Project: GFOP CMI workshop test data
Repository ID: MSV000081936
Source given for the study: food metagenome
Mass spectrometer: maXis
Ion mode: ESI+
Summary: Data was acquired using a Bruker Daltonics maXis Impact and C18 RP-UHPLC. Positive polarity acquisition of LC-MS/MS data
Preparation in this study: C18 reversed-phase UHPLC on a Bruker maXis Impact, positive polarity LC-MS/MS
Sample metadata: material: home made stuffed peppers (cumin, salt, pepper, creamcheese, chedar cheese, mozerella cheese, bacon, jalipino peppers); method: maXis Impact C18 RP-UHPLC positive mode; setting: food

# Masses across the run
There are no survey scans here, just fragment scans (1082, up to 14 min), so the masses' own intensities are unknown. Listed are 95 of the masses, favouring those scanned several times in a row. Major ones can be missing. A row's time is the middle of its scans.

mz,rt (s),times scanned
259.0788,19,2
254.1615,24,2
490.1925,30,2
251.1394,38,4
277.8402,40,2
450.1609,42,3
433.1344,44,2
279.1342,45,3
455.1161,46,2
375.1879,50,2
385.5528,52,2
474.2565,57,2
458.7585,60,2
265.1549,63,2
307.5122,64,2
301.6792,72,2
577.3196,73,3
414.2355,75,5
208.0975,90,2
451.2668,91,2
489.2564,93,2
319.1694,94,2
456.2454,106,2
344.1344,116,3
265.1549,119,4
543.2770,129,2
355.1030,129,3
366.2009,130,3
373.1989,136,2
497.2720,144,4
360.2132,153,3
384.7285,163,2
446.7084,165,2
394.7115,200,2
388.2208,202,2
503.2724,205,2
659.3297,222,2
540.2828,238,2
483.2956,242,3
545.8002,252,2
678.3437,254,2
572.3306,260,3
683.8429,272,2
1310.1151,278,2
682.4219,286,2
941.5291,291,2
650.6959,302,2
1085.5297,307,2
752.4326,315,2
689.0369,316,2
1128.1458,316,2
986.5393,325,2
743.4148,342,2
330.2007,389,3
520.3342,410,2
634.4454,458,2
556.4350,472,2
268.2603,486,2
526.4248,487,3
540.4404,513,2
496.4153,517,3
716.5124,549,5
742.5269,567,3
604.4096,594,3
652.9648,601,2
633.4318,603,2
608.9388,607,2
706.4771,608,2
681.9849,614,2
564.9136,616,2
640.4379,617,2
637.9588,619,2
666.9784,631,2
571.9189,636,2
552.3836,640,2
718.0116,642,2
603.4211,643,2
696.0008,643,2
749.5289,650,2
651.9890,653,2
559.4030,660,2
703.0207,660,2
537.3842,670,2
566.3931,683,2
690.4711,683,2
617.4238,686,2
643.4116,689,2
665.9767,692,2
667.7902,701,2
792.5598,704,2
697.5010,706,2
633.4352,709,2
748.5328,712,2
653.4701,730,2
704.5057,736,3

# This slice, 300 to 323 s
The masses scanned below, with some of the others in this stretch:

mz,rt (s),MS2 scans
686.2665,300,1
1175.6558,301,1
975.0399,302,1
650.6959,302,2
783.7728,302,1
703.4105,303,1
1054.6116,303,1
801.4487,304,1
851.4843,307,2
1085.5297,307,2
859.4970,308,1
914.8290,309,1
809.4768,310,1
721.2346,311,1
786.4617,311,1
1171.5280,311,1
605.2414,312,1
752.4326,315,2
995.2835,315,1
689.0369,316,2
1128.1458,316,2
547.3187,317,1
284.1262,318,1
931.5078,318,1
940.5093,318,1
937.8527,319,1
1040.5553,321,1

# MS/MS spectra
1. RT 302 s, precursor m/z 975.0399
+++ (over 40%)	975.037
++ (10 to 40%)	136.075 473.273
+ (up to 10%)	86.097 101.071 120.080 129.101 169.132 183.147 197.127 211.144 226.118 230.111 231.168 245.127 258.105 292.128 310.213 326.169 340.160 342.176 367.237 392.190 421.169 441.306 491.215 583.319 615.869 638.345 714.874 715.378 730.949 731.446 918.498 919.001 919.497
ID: Low-mass fragments fit 101.071 C4H9N2O+, 86.097 C5H12N+. Commonly read as 86.097 (leucine or isoleucine immonium), though other structures fit.

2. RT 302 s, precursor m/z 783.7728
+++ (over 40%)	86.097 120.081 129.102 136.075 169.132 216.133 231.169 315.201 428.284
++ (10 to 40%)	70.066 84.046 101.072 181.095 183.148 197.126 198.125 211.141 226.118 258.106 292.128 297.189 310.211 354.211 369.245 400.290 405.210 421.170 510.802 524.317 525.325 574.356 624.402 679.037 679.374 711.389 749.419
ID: Low-mass fragments fit 101.072 C4H9N2O+, 86.097 C5H12N+, 84.046 C4H6NO+, 70.066 C4H8N+. Commonly read as 86.097 (leucine or isoleucine immonium), though other structures fit.

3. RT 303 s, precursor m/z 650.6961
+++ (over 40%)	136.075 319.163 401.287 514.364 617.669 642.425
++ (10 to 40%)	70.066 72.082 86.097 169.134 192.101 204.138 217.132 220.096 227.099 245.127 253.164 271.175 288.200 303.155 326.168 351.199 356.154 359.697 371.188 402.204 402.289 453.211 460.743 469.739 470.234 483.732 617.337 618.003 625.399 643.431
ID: Low-mass fragments fit 86.097 C5H12N+, 72.082 C4H10N+, 70.066 C4H8N+. Commonly read as 86.097 (leucine or isoleucine immonium), 70.066 (proline immonium), though other structures fit.

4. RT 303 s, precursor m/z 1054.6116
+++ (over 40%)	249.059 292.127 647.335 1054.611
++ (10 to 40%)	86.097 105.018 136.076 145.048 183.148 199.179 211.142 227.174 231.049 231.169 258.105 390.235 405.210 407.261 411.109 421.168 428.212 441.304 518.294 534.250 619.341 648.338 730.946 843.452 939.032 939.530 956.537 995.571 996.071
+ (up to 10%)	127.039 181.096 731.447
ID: Low-mass fragments fit 105.018 C3H5O4+, 86.097 C5H12N+. Commonly read as 86.097 (leucine or isoleucine immonium), though other structures fit.

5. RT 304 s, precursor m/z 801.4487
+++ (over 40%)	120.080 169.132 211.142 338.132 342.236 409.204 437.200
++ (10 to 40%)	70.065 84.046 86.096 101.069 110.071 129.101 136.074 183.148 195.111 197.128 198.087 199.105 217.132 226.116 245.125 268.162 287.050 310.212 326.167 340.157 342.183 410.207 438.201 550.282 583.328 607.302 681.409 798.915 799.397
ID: Low-mass fragments fit 86.096 C5H12N+, 84.046 C4H6NO+, 70.065 C4H8N+. Commonly read as 86.096 (leucine or isoleucine immonium), 84.046 (glutamate or glutamine fragment), though other structures fit.

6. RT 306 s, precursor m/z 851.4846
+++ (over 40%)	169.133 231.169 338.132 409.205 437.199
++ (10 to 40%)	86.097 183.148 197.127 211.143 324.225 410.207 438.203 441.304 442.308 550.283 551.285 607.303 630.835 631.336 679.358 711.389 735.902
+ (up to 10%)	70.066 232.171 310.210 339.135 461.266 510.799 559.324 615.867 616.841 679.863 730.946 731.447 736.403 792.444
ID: Low-mass fragments fit 86.097 C5H12N+, 70.066 C4H8N+.

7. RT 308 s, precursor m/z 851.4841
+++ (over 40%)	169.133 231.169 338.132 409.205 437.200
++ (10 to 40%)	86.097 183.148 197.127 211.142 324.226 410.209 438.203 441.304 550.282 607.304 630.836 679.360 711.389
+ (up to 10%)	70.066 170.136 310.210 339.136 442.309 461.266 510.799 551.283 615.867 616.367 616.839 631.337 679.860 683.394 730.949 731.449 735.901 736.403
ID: Low-mass fragments fit 86.097 C5H12N+, 70.066 C4H8N+. Commonly read as 86.097 (leucine or isoleucine immonium), though other structures fit.

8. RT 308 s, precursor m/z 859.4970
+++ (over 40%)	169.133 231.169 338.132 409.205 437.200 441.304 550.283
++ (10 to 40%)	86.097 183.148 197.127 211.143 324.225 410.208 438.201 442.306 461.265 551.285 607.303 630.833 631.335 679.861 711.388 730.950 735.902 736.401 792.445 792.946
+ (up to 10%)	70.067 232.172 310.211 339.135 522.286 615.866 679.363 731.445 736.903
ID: Low-mass fragments fit 86.097 C5H12N+, 70.067 C4H8N+. Commonly read as 86.097 (leucine or isoleucine immonium), though other structures fit.

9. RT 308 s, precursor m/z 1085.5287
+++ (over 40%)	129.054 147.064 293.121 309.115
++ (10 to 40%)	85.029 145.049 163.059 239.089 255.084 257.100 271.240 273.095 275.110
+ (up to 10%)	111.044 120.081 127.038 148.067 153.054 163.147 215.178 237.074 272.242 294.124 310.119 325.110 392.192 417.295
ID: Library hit: Capsianoside ii; C50H84O25; [M+H]+; C=CC(C)(CCC=C(C)CCC=C(C)CCC=C(C)COC1OC(C)C(O)C(OC2OC(COC3OC(C)C(O)C(O)C3O)C(O)C(O)C2O)C1O)OC1OC(CO)C(O)C(O)C1OC1OC(CO)C(O)C(O)C1O. No standard was run, so an isomer is possible.
Peak formulas, by exact mass:
  85.029 C4H5O2+
  111.044 C6H7O2+
  127.038 C6H7O3+
  129.054 C6H9O3+
  145.049 C6H9O4+
  147.064 C6H11O4+
  153.054 C8H9O3+
  163.059 C6H11O5+
  163.147 C12H19+
  271.240 C20H31+
  275.110 C19H15O2+
  293.121 C19H17O3+
  309.115 C19H17O4+
  325.110 C19H17O5+

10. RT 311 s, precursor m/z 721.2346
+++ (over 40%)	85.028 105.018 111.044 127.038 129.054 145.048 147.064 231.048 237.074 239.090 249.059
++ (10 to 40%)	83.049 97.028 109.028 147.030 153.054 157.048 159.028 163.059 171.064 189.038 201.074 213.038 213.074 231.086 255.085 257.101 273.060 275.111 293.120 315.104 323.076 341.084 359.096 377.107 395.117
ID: C27H45O22+; most likely C27H44O22 as [M+H]+. No structure assigned. (p = 0.92).
Peak formulas, by exact mass:
  83.049 C5H7O+
  85.028 C4H5O2+
  97.028 C5H5O2+
  105.018 C3H5O4+
  109.028 C6H5O2+
  111.044 C6H7O2+
  127.038 C6H7O3+
  129.054 C6H9O3+
  145.048 C6H9O4+
  147.030 C5H7O5+
  147.064 C6H11O4+
  153.054 C8H9O3+
  159.028 C6H7O5+
  171.064 C8H11O4+
  201.074 C9H13O5+
  213.038 C9H9O6+
  213.074 C10H13O5+
  231.086 C10H15O6+
  239.090 C12H15O5+
  249.059 C9H13O8+
  255.085 C12H15O6+
  257.101 C12H17O6+
  273.060 C11H13O8+
  275.111 C12H19O7+
  293.120 C19H17O3+
  315.104 C21H15O3+
  323.076 C15H15O8+
  341.084 C22H13O4+
  377.107 C15H21O11+

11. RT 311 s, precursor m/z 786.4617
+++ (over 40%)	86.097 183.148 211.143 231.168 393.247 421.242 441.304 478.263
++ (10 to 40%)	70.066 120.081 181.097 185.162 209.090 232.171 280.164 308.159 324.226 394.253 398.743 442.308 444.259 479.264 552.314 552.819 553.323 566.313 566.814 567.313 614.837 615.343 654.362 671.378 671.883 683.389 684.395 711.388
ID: Low-mass fragments fit 120.081 C8H10N+, 86.097 C5H12N+, 70.066 C4H8N+. Commonly read as 86.097 (leucine or isoleucine immonium), 70.066 (proline immonium), though other structures fit.

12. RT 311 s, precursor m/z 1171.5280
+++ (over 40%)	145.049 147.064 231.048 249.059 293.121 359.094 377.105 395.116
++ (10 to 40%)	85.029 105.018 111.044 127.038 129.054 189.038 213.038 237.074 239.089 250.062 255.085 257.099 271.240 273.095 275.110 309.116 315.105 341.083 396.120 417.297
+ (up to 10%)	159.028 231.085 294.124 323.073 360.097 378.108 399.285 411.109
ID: Composition C53H87O28+; not identified further. (p = 0.91). Likely class: Prenol lipids.
Peak formulas, by exact mass:
  85.029 C4H5O2+
  105.018 C3H5O4+
  111.044 C6H7O2+
  127.038 C6H7O3+
  129.054 C6H9O3+
  145.049 C6H9O4+
  147.064 C6H11O4+
  159.028 C6H7O5+
  189.038 C7H9O6+
  231.048 C9H11O7+
  231.085 C10H15O6+
  249.059 C9H13O8+
  255.085 C12H15O6+
  271.240 C20H31+
  315.105 C21H15O3+
  341.083 C22H13O4+
  359.094 C22H15O5+
  411.109 C22H19O8+

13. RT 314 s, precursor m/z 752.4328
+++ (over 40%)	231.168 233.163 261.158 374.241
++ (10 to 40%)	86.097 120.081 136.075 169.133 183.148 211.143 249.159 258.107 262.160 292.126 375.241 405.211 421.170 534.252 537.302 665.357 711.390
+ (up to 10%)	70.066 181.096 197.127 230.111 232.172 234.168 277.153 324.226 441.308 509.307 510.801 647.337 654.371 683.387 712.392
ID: Low-mass fragments fit 86.097 C5H12N+, 70.066 C4H8N+. Commonly read as 86.097 (leucine or isoleucine immonium), though other structures fit.

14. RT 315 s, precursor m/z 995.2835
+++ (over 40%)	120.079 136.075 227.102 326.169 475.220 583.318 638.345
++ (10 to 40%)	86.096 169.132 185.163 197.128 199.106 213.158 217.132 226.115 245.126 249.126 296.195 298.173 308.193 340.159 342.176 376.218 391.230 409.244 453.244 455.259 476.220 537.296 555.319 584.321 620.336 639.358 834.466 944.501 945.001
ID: Low-mass fragments fit 86.096 C5H12N+. Commonly read as 86.096 (leucine or isoleucine immonium), though other structures fit.

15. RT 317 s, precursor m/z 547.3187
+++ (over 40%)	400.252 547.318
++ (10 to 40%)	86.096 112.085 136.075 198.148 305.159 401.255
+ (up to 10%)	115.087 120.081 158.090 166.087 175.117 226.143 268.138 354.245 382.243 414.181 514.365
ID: Low-mass fragments fit 115.087 C5H11N2O+, 86.096 C5H12N+.

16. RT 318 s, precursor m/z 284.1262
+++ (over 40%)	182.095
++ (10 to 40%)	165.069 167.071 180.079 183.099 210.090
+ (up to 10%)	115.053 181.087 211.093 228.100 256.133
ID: C17H18NO3+; most likely C17H17NO3 as [M+H]+. No structure assigned. (p = 0.97).
Peak formulas, by exact mass:
  115.053 C9H7+ (loss of C8H11NO3)
  165.069 C13H9+ (loss of C4H9NO3)
  167.071 C9H11O3+ (loss of C8H7N)
  181.087 C10H13O3+ (loss of C7H5N)
  210.090 C14H12NO+ (loss of C3H6O2)
  228.100 C14H14NO2+ (loss of C3H4O)
  256.133 C16H18NO2+ (loss of CO)

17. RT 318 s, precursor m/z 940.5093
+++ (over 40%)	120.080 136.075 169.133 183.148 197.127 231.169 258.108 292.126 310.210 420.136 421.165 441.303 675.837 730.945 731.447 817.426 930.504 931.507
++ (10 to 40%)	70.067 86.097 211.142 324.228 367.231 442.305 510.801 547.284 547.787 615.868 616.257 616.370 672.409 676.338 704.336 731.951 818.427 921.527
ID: Low-mass fragments fit 86.097 C5H12N+, 70.067 C4H8N+. Commonly read as 86.097 (leucine or isoleucine immonium), 70.067 (proline immonium), though other structures fit.

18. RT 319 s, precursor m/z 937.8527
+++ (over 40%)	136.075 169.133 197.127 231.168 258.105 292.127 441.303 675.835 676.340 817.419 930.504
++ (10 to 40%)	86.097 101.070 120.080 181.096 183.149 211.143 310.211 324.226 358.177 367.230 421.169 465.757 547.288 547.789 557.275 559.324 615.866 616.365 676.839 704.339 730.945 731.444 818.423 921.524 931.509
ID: Low-mass fragments fit 101.070 C4H9N2O+, 86.097 C5H12N+. Commonly read as 86.097 (leucine or isoleucine immonium), though other structures fit.

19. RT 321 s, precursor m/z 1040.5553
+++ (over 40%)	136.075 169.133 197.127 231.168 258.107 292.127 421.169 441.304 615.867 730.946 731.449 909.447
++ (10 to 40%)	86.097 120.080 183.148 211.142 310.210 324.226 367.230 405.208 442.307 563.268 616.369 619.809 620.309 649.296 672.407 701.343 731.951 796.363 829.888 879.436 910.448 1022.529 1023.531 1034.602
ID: Precursor loses NH3 to 1023.531. Low-mass fragments fit 86.097 C5H12N+. Commonly read as 86.097 (leucine or isoleucine immonium), though other structures fit.

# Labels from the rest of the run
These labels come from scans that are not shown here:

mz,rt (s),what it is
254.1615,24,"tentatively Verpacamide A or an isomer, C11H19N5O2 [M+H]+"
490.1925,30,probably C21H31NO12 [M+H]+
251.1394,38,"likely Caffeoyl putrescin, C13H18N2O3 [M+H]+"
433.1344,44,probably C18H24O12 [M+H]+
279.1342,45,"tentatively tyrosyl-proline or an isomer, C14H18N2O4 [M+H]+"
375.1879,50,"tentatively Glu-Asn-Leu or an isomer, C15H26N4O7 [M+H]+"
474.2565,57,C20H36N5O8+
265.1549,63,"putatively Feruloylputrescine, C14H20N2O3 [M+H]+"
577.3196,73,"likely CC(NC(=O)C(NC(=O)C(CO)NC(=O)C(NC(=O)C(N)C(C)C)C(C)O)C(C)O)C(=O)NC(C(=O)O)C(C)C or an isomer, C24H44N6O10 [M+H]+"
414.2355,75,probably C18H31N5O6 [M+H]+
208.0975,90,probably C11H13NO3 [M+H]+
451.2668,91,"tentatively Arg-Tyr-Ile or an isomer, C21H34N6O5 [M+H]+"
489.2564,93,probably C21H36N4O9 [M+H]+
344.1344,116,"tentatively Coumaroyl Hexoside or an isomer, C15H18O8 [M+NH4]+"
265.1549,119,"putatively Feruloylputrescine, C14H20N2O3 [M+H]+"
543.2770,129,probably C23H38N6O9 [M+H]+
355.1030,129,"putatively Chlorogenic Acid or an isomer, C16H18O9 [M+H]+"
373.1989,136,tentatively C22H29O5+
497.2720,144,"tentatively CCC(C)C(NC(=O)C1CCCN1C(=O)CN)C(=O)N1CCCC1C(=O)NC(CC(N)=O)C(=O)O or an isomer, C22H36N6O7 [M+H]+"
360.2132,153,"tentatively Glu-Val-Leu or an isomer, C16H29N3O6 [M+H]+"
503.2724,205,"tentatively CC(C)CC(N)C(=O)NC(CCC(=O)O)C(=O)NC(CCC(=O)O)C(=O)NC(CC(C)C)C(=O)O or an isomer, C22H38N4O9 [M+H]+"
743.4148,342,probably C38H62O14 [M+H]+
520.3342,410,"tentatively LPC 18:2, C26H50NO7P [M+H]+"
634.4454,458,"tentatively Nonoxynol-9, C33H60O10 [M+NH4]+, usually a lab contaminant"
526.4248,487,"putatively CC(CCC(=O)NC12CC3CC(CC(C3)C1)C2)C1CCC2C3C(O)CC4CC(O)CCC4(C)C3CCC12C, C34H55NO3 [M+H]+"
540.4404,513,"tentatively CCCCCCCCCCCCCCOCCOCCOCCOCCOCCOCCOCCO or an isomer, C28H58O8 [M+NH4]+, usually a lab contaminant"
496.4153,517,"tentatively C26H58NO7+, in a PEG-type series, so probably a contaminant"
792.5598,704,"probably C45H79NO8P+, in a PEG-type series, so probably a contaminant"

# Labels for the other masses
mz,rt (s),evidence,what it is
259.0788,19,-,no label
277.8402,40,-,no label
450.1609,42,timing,probably [M+NH4]+ of the molecule that gives 433.1344 (C18H24O12)
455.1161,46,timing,probably [M+Na]+ of the molecule that gives 433.1344 (C18H24O12)
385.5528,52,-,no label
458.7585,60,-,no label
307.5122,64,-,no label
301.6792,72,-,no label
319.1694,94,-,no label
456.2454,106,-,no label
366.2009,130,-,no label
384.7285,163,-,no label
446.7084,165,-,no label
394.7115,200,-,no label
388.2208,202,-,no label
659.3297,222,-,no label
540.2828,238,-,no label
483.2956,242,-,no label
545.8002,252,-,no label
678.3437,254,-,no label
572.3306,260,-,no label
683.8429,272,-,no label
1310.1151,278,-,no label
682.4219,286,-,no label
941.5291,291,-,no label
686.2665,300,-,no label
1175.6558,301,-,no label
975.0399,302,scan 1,no label
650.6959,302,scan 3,no label
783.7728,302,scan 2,no label
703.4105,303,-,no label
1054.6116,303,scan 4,no label
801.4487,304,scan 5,no label
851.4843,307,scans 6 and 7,no label
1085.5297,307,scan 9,"putatively Capsianoside ii or an isomer, C50H84O25 [M+H]+"
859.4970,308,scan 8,no label
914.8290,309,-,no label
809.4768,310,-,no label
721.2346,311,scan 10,probably C27H44O22 [M+H]+
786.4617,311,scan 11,no label
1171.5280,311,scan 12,C53H87O28+
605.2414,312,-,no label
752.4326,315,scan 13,no label
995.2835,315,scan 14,no label
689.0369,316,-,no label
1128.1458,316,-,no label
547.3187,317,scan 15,no label
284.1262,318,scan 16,probably C17H17NO3 [M+H]+
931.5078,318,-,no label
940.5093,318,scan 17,no label
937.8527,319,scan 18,no label
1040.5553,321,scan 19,no label
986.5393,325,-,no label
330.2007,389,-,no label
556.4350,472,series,"probably a PEG-type polymer or detergent, one of a series 44.026 Da apart in neutral mass"
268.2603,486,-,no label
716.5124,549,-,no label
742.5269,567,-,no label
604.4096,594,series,"probably a PEG-type polymer or detergent, one of a series 44.026 Da apart in neutral mass"
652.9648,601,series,"probably a PEG-type polymer or detergent, one of a series 44.026 Da apart in neutral mass"
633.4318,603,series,"probably a PEG-type polymer or detergent, one of a series 44.026 Da apart in neutral mass"
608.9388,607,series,"probably a PEG-type polymer or detergent, one of a series 44.026 Da apart in neutral mass"
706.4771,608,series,"probably a PEG-type polymer or detergent, one of a series 44.026 Da apart in neutral mass"
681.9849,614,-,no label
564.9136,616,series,"probably a PEG-type polymer or detergent, one of a series 44.026 Da apart in neutral mass"
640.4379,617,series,"probably a PEG-type polymer or detergent, one of a series 44.026 Da apart in neutral mass"
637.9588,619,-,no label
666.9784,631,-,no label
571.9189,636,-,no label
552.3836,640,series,"probably a PEG-type polymer or detergent, one of a series 44.026 Da apart in neutral mass"
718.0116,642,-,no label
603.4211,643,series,"probably a PEG-type polymer or detergent, one of a series 44.026 Da apart in neutral mass"
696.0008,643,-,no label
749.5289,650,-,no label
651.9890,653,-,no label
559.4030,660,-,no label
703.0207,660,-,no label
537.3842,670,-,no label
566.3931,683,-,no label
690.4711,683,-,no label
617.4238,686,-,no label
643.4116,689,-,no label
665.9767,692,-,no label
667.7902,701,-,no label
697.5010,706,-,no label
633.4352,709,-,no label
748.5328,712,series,"probably a PEG-type polymer or detergent, one of a series 44.026 Da apart in neutral mass"
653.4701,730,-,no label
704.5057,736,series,"probably a PEG-type polymer or detergent, one of a series 44.026 Da apart in neutral mass"

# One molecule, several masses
- At 44 s, 3 masses probably come from one molecule, C18H24O12: 433.1344 [M+H]+, 455.1161 [M+Na]+ and 450.1609 [M+NH4]+.